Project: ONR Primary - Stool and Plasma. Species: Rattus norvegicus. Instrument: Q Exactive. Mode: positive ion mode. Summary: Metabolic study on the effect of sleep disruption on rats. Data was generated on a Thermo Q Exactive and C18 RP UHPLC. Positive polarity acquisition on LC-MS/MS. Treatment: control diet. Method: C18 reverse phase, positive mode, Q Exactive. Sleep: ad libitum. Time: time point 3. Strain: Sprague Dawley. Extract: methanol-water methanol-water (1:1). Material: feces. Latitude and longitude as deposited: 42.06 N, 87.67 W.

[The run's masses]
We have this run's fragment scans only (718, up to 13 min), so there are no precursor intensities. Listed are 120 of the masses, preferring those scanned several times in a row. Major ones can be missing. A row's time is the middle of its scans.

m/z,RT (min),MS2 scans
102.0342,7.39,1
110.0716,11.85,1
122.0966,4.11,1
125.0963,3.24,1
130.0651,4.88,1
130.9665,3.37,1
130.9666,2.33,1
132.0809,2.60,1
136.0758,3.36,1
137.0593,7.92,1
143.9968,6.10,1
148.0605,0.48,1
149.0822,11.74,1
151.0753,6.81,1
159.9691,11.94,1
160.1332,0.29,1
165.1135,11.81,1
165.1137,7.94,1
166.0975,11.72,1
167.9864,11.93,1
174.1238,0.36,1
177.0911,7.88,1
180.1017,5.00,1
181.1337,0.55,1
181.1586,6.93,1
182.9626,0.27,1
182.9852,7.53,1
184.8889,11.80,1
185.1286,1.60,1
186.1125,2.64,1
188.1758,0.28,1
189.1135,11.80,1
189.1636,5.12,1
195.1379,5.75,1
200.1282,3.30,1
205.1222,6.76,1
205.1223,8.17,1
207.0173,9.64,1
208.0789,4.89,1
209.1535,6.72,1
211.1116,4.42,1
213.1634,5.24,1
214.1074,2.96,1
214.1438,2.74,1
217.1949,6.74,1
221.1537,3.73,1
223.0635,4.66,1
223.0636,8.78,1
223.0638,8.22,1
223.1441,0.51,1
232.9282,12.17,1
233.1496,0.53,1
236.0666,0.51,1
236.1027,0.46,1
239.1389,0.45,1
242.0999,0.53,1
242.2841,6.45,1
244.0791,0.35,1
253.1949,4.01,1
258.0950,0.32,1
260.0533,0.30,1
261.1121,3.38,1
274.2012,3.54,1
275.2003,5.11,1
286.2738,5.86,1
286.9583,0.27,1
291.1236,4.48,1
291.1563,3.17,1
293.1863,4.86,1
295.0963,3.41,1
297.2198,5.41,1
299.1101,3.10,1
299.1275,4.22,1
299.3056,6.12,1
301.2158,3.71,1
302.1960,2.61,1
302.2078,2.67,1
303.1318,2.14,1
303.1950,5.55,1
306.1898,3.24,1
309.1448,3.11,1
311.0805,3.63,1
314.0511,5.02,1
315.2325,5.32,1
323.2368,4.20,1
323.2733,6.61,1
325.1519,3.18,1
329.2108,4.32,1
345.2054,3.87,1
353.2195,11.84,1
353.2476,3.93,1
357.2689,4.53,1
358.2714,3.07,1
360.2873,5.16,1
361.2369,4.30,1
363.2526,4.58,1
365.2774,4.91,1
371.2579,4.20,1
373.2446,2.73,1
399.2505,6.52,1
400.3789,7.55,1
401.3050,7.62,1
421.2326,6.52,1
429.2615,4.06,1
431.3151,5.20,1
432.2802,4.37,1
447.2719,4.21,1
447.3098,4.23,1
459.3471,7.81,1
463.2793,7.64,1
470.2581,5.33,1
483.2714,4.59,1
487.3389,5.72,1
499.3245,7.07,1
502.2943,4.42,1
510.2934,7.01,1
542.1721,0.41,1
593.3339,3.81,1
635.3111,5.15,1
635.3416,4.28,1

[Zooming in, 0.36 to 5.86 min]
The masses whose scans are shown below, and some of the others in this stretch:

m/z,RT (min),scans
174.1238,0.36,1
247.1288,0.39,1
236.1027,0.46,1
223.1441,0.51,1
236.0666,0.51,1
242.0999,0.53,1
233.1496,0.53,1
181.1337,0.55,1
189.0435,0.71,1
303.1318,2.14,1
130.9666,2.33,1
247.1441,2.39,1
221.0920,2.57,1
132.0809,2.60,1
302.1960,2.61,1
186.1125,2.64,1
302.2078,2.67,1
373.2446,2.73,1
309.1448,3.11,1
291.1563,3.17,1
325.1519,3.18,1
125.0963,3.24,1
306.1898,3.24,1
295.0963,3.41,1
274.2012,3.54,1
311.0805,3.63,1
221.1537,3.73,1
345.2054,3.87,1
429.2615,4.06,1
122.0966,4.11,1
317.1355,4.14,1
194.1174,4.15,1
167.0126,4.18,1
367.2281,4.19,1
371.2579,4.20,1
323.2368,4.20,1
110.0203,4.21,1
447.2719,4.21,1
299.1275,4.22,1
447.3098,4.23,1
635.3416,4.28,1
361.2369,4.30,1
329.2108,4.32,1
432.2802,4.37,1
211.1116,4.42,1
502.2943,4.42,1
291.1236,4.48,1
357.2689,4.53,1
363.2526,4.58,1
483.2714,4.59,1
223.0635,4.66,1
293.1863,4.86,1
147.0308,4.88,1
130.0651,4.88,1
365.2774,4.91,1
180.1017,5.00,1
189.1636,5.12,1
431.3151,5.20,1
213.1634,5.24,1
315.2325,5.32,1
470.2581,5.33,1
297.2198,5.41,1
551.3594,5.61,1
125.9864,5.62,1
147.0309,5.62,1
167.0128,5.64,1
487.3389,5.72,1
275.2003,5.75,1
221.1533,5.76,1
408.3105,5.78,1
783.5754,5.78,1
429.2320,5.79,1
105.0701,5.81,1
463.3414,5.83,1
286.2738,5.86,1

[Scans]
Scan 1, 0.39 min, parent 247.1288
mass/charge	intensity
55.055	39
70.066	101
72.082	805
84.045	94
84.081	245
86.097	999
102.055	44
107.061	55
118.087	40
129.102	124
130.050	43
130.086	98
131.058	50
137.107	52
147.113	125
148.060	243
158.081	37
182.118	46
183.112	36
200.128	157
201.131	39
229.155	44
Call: Likely formula C10H18N2O5 ([M+H]+, ion C10H19N2O5+). (p = 0.95). Class: Carboxylic acids and derivatives.
Peaks: 70.066 C4H8N+ | 72.082 C4H10N+ | 84.045 C4H6NO+ | 84.081 C5H10N+ | 86.097 C5H12N+ | 102.055 C4H8NO2+ | 107.061 C6H7N2+ | 118.087 C5H12NO2+ | 129.102 C6H13N2O+ | 130.050 C5H8NO3+ | 130.086 C6H12NO2+ | 137.107 C8H13N2+ | 147.113 C6H15N2O2+ | 148.060 C5H10NO4+ loss of C5H9NO

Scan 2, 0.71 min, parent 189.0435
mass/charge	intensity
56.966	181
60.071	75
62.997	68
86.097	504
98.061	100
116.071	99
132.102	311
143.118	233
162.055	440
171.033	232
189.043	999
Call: Losses from the precursor: H2O to 171.033. Low-mass fragments fit 116.071 C5H10NO2+.

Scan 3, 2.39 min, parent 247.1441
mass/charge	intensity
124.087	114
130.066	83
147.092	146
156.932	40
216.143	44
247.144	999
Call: Ion formula C14H19N2O2+; adduct and structure open. (p = 0.99).
Peaks: 130.066 C9H8N+ | 147.092 C9H11N2+ | 247.144 C14H19N2O2+ (precursor)

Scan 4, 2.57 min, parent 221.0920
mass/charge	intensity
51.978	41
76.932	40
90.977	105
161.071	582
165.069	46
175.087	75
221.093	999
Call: Likely formula C11H12N2O3 ([M+H]+, ion C11H13N2O3+). (p = 0.97).
Peaks: 161.071 C9H9N2O+ loss of C2H4O2 | 175.087 C10H11N2O+ loss of CH2O2 | 221.093 C11H13N2O3+ (precursor)

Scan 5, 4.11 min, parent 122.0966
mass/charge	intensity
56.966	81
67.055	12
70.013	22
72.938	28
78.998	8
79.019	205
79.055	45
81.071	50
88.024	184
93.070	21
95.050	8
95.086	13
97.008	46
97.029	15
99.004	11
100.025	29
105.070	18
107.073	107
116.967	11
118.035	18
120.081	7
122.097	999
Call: Likely formula C8H11N ([M+H]+, ion C8H12N+).

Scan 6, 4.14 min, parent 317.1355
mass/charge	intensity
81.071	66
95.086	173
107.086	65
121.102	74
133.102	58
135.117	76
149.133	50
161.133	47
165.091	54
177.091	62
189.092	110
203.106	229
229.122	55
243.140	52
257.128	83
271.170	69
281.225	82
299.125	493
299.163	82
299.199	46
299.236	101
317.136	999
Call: Likely formula C16H22O5 ([M+Na]+, ion C16H22NaO5+). (p = 0.83).
Peaks: 81.071 C6H9+ | 95.086 C7H11+ | 107.086 C8H11+ | 121.102 C9H13+ | 133.102 C10H13+ | 135.117 C10H15+ | 149.133 C11H17+ | 161.133 C12H17+ | 165.091 C10H13O2+ | 177.091 C11H13O2+ | 189.092 C12H13O2+ | 203.106 C13H15O2+ | 229.122 C15H17O2+ | 299.125 C16H20NaO4+ loss of H2O | 317.136 C16H22NaO5+ (precursor)

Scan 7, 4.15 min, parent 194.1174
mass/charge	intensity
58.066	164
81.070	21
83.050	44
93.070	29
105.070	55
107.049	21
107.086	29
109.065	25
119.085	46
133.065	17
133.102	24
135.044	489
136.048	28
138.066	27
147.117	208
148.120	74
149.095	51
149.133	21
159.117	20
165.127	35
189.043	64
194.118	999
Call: Likely formula C11H15NO2 ([M+H]+, ion C11H16NO2+). (p = 0.81).
Peaks: 58.066 C3H8N+ | 81.070 C6H9+ | 83.050 C5H7O+ | 93.070 C7H9+ | 105.070 C8H9+ loss of C3H7NO2 | 107.049 C7H7O+ loss of C4H9NO | 107.086 C8H11+ loss of C3H5NO2 | 109.065 C7H9O+ loss of C4H7NO | 119.085 C9H11+ loss of C2H5NO2 | 133.102 C10H13+ loss of CH3NO2 | 135.044 C8H7O2+ loss of C3H9N | 149.095 C10H13O+ loss of CH3NO | 194.118 C11H16NO2+ (precursor)

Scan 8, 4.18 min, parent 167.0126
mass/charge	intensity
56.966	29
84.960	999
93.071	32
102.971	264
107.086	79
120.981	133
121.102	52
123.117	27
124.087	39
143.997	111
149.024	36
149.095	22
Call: Likely inorganic or metal-containing ion. (p = 0.80)

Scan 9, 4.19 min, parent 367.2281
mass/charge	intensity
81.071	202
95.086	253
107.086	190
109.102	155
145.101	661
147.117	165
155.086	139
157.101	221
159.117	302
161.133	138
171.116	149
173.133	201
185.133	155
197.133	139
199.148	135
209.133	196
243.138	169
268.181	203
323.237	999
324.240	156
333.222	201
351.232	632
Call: Tentative composition C24H31O3+. (p = 0.74).
Peaks: 81.071 C6H9+ | 95.086 C7H11+ | 107.086 C8H11+ | 109.102 C8H13+ | 145.101 C11H13+ | 147.117 C11H15+ | 155.086 C12H11+ | 157.101 C12H13+ | 159.117 C12H15+ | 161.133 C12H17+ | 171.116 C13H15+ | 173.133 C13H17+ | 185.133 C14H17+ | 197.133 C15H17+ | 199.148 C15H19+ | 209.133 C16H17+ | 243.138 C16H19O2+ | 323.237 C23H31O+ loss of CO2

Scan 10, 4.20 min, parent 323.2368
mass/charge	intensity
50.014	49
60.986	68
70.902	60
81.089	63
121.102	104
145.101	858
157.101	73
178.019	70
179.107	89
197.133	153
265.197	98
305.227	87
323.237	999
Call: Tentative composition C23H31O+. (p = 0.74).
Ranked candidates: Cc1ccc2c(c1)CCC1C3CCC4(C)CCC(=O)C34CCC21C as [M+H]+: 13% | C=CC1=C(C(=CC)C(=O)C(=CC)C=C2CCCCC2=C)CCCC1 as [M+H]+: 7% | hydroxy-23-oxo-24,25,26,27-tetranorcalciol, C=C1C(=CC=C2CCCC3(C)C2CCC3C(C)CC=O)CC(O)CC1O as [M+H-2H2O]+: 7% | something else: 73%
Peaks: 121.102 C9H13+ | 145.101 C11H13+ | 157.101 C12H13+ | 197.133 C15H17+ | 265.197 C20H25+ loss of C3H6O | 305.227 C23H29+ loss of H2O | 323.237 C23H31O+ (precursor)

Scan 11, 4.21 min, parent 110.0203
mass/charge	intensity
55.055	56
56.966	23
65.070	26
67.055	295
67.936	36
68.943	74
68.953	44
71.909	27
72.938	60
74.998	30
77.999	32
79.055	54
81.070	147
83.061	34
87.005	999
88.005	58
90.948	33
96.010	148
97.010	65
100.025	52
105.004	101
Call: Likely inorganic or metal-containing ion. This scan alone may not settle the call. (p = 0.90)

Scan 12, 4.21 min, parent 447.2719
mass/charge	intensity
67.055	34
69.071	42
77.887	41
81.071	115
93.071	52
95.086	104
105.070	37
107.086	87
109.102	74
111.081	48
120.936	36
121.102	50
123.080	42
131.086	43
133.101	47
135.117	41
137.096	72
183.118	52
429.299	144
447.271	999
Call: Likely formula C24H40O6 ([M+Na]+, ion C24H40NaO6+). (p = 0.91). Class: Steroids and steroid derivatives. This scan alone may not settle the call.
Peaks: 67.055 C5H7+ | 69.071 C5H9+ | 81.071 C6H9+ | 93.071 C7H9+ | 95.086 C7H11+ | 105.070 C8H9+ | 107.086 C8H11+ | 109.102 C8H13+ | 111.081 C7H11O+ | 121.102 C9H13+ | 123.080 C8H11O+ | 131.086 C10H11+ | 133.101 C10H13+ | 135.117 C10H15+ | 137.096 C9H13O+ | 183.118 C14H15+ | 447.271 C24H40NaO6+ (precursor)

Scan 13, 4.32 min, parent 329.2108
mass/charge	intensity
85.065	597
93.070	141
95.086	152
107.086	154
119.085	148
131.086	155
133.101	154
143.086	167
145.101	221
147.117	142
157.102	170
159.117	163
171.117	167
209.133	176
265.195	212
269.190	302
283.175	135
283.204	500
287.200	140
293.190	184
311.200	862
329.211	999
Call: Ion formula C21H29O3+; adduct and structure open. (p = 1.00).
Peaks: 85.065 C5H9O+ | 93.070 C7H9+ | 95.086 C7H11+ | 107.086 C8H11+ | 119.085 C9H11+ | 131.086 C10H11+ | 133.101 C10H13+ | 143.086 C11H11+ | 145.101 C11H13+ | 147.117 C11H15+ | 157.102 C12H13+ | 159.117 C12H15+ | 171.117 C13H15+ | 209.133 C16H17+ | 265.195 C20H25+ loss of CH2O2 + H2O | 269.190 C19H25O+ loss of C2H4O2 | 287.200 C19H27O2+ loss of C2H2O | 293.190 C21H25O+ loss of 2 H2O | 329.211 C21H29O3+ (precursor)

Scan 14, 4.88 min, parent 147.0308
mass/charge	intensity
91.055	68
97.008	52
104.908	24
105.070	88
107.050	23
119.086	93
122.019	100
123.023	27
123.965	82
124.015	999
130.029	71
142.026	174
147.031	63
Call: Unassigned.

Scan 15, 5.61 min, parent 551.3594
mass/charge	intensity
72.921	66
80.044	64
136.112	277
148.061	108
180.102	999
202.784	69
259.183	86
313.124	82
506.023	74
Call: Low-mass fragments fit 148.061 C5H10NO4+, 136.112 C9H14N+.

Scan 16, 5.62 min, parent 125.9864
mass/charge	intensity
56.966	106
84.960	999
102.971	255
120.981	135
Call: Reads as calcium adduct ion (CaC3H4NO2+). (p = 0.65)

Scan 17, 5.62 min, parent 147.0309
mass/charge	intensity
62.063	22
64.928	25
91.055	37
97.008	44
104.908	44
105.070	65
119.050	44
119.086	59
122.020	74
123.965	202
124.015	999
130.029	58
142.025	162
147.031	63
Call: Not annotated.

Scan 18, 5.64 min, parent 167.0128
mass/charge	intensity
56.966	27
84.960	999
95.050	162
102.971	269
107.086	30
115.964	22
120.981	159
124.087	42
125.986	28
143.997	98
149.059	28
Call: Likely inorganic or metal-containing ion. (p = 0.80)

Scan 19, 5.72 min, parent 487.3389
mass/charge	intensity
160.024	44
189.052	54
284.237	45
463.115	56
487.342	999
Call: Tentative composition C28H48NaO5+. This scan alone may not settle the call.

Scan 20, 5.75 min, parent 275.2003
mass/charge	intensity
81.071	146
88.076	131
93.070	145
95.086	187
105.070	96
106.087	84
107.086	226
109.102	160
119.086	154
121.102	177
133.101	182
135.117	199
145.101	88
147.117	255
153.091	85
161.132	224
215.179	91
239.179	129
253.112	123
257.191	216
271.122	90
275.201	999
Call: Losses from the precursor: H2O to 257.191, 2 H2O to 239.179, C2H4O2 to 215.179. Low-mass fragments fit 161.132 C12H17+, 147.117 C11H15+, 135.117 C10H15+, 133.101 C10H13+, 121.102 C9H13+, 119.086 C9H11+, 109.102 C8H13+, 107.086 C8H11+, 105.070 C8H9+, 95.086 C7H11+, 93.070 C7H9+.

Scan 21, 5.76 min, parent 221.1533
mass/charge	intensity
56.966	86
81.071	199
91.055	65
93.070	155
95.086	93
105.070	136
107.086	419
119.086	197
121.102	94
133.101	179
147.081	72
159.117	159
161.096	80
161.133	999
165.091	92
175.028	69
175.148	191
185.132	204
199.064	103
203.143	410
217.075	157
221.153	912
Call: Likely formula C14H20O2 ([M+H]+, ion C14H21O2+). (p = 0.84).
Peaks: 81.071 C6H9+ | 91.055 C7H7+ | 93.070 C7H9+ | 95.086 C7H11+ | 105.070 C8H9+ | 107.086 C8H11+ | 119.086 C9H11+ | 121.102 C9H13+ | 133.101 C10H13+ loss of C4H8O2 | 147.081 C10H11O+ loss of C4H10O | 159.117 C12H15+ loss of C2H6O2 | 161.096 C11H13O+ loss of C3H8O | 161.133 C12H17+ loss of C2H4O2 | 165.091 C10H13O2+ loss of C4H8 | 175.148 C13H19+ loss of CH2O2 | 185.132 C14H17+ loss of 2 H2O | 203.143 C14H19O+ loss of H2O | 221.153 C14H21O2+ (precursor)

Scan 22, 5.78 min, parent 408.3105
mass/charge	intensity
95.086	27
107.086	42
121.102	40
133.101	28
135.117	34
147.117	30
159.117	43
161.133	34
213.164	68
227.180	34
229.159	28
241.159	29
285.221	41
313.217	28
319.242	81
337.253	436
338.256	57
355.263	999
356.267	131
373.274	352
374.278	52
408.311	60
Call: [M+NH4]+ of C24H38O4; a weak lead is 7alpha-hydroxy-3-oxo-5beta-cholan-24-oate, CC(CCC(=O)O)C1CCC2C3C(O)CC4CC(=O)CCC4(C)C3CCC12C or something close to it. (p = 0.68).
Peaks: 107.086 C8H11+ | 121.102 C9H13+ | 159.117 C12H15+ | 213.164 C16H21+ | 319.242 C24H31+ | 337.253 C24H33O+ | 355.263 C24H35O2+ loss of 2 H2O + NH3 | 373.274 C24H37O3+ loss of H2O + NH3 | 408.311 C24H42NO4+ (precursor)

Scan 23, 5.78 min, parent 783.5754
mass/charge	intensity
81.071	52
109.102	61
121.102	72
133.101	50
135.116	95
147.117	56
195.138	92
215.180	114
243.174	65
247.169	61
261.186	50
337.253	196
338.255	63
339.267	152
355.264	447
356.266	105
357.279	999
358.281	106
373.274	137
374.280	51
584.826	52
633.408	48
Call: Tentative composition C48H79O8+. (p = 0.58).
Ranked candidates for C48H78O8 [M+H]+: CC(CCC(=O)O)C1CCC2C3C(O)CC4CC(OC(=O)CCC(C)C5CCC6C7C(O)CC8CC(O)CCC8(C)C7CC(O)C56C)CCC4(C)C3CCC12C: 8% | CC(CCC(=O)OC1CCC2(C)C(C1)CC(O)C1C2CC(O)C2(C)C(C(C)CCC(=O)O)CCC12)C1CCC2C3CCC4CC(O)CCC4(C)C3CC(O)C12C: 3% | something else: 89%
Peaks: 81.071 C6H9+ | 109.102 C8H13+ | 121.102 C9H13+ | 133.101 C10H13+ | 135.116 C10H15+ | 147.117 C11H15+ | 195.138 C12H19O2+ | 215.180 C16H23+ | 243.174 C17H23O+ | 247.169 C16H23O2+ | 261.186 C17H25O2+ | 337.253 C24H33O+ | 355.264 C24H35O2+ | 357.279 C24H37O2+ | 373.274 C24H37O3+

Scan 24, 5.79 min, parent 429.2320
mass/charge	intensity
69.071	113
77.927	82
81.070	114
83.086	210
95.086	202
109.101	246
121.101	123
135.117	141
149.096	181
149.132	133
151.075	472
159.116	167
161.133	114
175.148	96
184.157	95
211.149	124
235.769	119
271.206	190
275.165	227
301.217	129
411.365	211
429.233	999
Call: Low-mass fragments fit 161.133 C12H17+, 149.096 C10H13O+, 135.117 C10H15+, 121.101 C9H13+, 109.101 C8H13+, 95.086 C7H11+, 83.086 C6H11+, 81.070 C6H9+.

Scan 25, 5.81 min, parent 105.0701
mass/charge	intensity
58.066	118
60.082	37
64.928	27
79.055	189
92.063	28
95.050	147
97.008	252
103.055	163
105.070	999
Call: Ion formula C8H9+; adduct and structure open.

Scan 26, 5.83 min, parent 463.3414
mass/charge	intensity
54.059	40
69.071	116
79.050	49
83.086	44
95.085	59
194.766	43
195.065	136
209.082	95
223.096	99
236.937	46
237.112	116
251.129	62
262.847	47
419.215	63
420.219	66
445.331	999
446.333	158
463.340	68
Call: Tentative composition C28H47O5+. (p = 0.66).
Peaks: 69.071 C5H9+ | 83.086 C6H11+ | 95.085 C7H11+ | 195.065 C10H11O4+ | 209.082 C11H13O4+ | 223.096 C12H15O4+ | 237.112 C13H17O4+ | 251.129 C14H19O4+ | 445.331 C28H45O4+ loss of H2O | 463.340 C28H47O5+ (precursor)

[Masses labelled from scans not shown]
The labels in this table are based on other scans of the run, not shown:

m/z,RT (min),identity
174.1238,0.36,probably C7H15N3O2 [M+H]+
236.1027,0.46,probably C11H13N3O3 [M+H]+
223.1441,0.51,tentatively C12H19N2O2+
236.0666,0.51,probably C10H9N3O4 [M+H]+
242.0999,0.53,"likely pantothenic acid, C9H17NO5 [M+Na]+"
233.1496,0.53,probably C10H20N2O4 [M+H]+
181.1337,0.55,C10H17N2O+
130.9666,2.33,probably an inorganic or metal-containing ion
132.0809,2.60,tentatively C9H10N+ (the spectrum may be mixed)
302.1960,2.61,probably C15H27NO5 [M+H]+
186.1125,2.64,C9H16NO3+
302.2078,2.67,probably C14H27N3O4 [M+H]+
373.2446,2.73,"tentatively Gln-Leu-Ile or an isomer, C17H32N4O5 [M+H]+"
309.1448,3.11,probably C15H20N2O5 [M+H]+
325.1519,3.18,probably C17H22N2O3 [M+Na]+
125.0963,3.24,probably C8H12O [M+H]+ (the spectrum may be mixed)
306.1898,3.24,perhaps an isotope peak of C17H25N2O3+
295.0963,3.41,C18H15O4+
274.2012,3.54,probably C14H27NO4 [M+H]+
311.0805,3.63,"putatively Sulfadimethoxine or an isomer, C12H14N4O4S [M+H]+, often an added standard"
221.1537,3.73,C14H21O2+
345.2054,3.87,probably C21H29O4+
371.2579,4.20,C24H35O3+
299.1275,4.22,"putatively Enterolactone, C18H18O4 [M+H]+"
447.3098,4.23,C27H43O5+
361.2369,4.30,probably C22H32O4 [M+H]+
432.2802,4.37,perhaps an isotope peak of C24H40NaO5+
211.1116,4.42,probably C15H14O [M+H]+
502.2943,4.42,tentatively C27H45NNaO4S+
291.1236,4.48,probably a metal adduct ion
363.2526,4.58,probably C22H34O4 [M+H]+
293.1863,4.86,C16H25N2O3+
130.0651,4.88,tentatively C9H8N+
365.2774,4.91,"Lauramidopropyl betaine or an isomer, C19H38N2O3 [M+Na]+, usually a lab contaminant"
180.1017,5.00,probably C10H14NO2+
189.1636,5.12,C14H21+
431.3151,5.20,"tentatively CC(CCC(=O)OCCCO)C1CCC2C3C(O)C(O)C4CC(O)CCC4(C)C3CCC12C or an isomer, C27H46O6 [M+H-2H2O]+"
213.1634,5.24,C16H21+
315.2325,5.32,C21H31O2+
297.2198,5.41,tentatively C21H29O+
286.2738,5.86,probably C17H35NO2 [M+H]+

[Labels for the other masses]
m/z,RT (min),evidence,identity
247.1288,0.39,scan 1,probably C10H18N2O5 [M+H]+
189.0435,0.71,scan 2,unknown
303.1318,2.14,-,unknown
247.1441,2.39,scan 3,C14H19N2O2+
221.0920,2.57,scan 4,probably C11H12N2O3 [M+H]+
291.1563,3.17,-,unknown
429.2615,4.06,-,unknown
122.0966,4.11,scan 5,probably C8H11N [M+H]+
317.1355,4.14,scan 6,probably C16H22O5 [M+Na]+
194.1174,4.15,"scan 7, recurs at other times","probably C11H15NO2 [M+H]+ (perhaps background, or a peak's tail)"
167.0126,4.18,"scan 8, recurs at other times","probably an inorganic or metal-containing ion (perhaps background, or a peak's tail)"
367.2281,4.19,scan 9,tentatively C24H31O3+
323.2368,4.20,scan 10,tentatively C23H31O+
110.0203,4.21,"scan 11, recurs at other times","probably an inorganic or metal-containing ion (perhaps background, or a peak's tail)"
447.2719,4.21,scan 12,probably C24H40O6 [M+Na]+
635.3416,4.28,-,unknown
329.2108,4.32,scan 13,C21H29O3+
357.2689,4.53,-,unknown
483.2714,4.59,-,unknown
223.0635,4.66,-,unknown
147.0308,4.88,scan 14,unknown
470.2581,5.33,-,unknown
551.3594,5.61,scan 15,unknown
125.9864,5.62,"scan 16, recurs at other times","probably a calcium adduct ion (perhaps background, or a peak's tail)"
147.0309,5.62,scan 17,unknown
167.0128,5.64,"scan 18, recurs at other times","probably an inorganic or metal-containing ion (perhaps background, or a peak's tail)"
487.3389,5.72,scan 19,tentatively C28H48NaO5+
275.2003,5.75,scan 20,unknown
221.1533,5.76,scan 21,probably C14H20O2 [M+H]+
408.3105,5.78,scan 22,"tentatively 7alpha-hydroxy-3-oxo-5beta-cholan-24-oate or an isomer, C24H38O4 [M+NH4]+"
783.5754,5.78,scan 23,tentatively C48H79O8+
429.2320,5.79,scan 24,unknown
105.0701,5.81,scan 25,probably C8H9+
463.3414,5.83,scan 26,tentatively C28H47O5+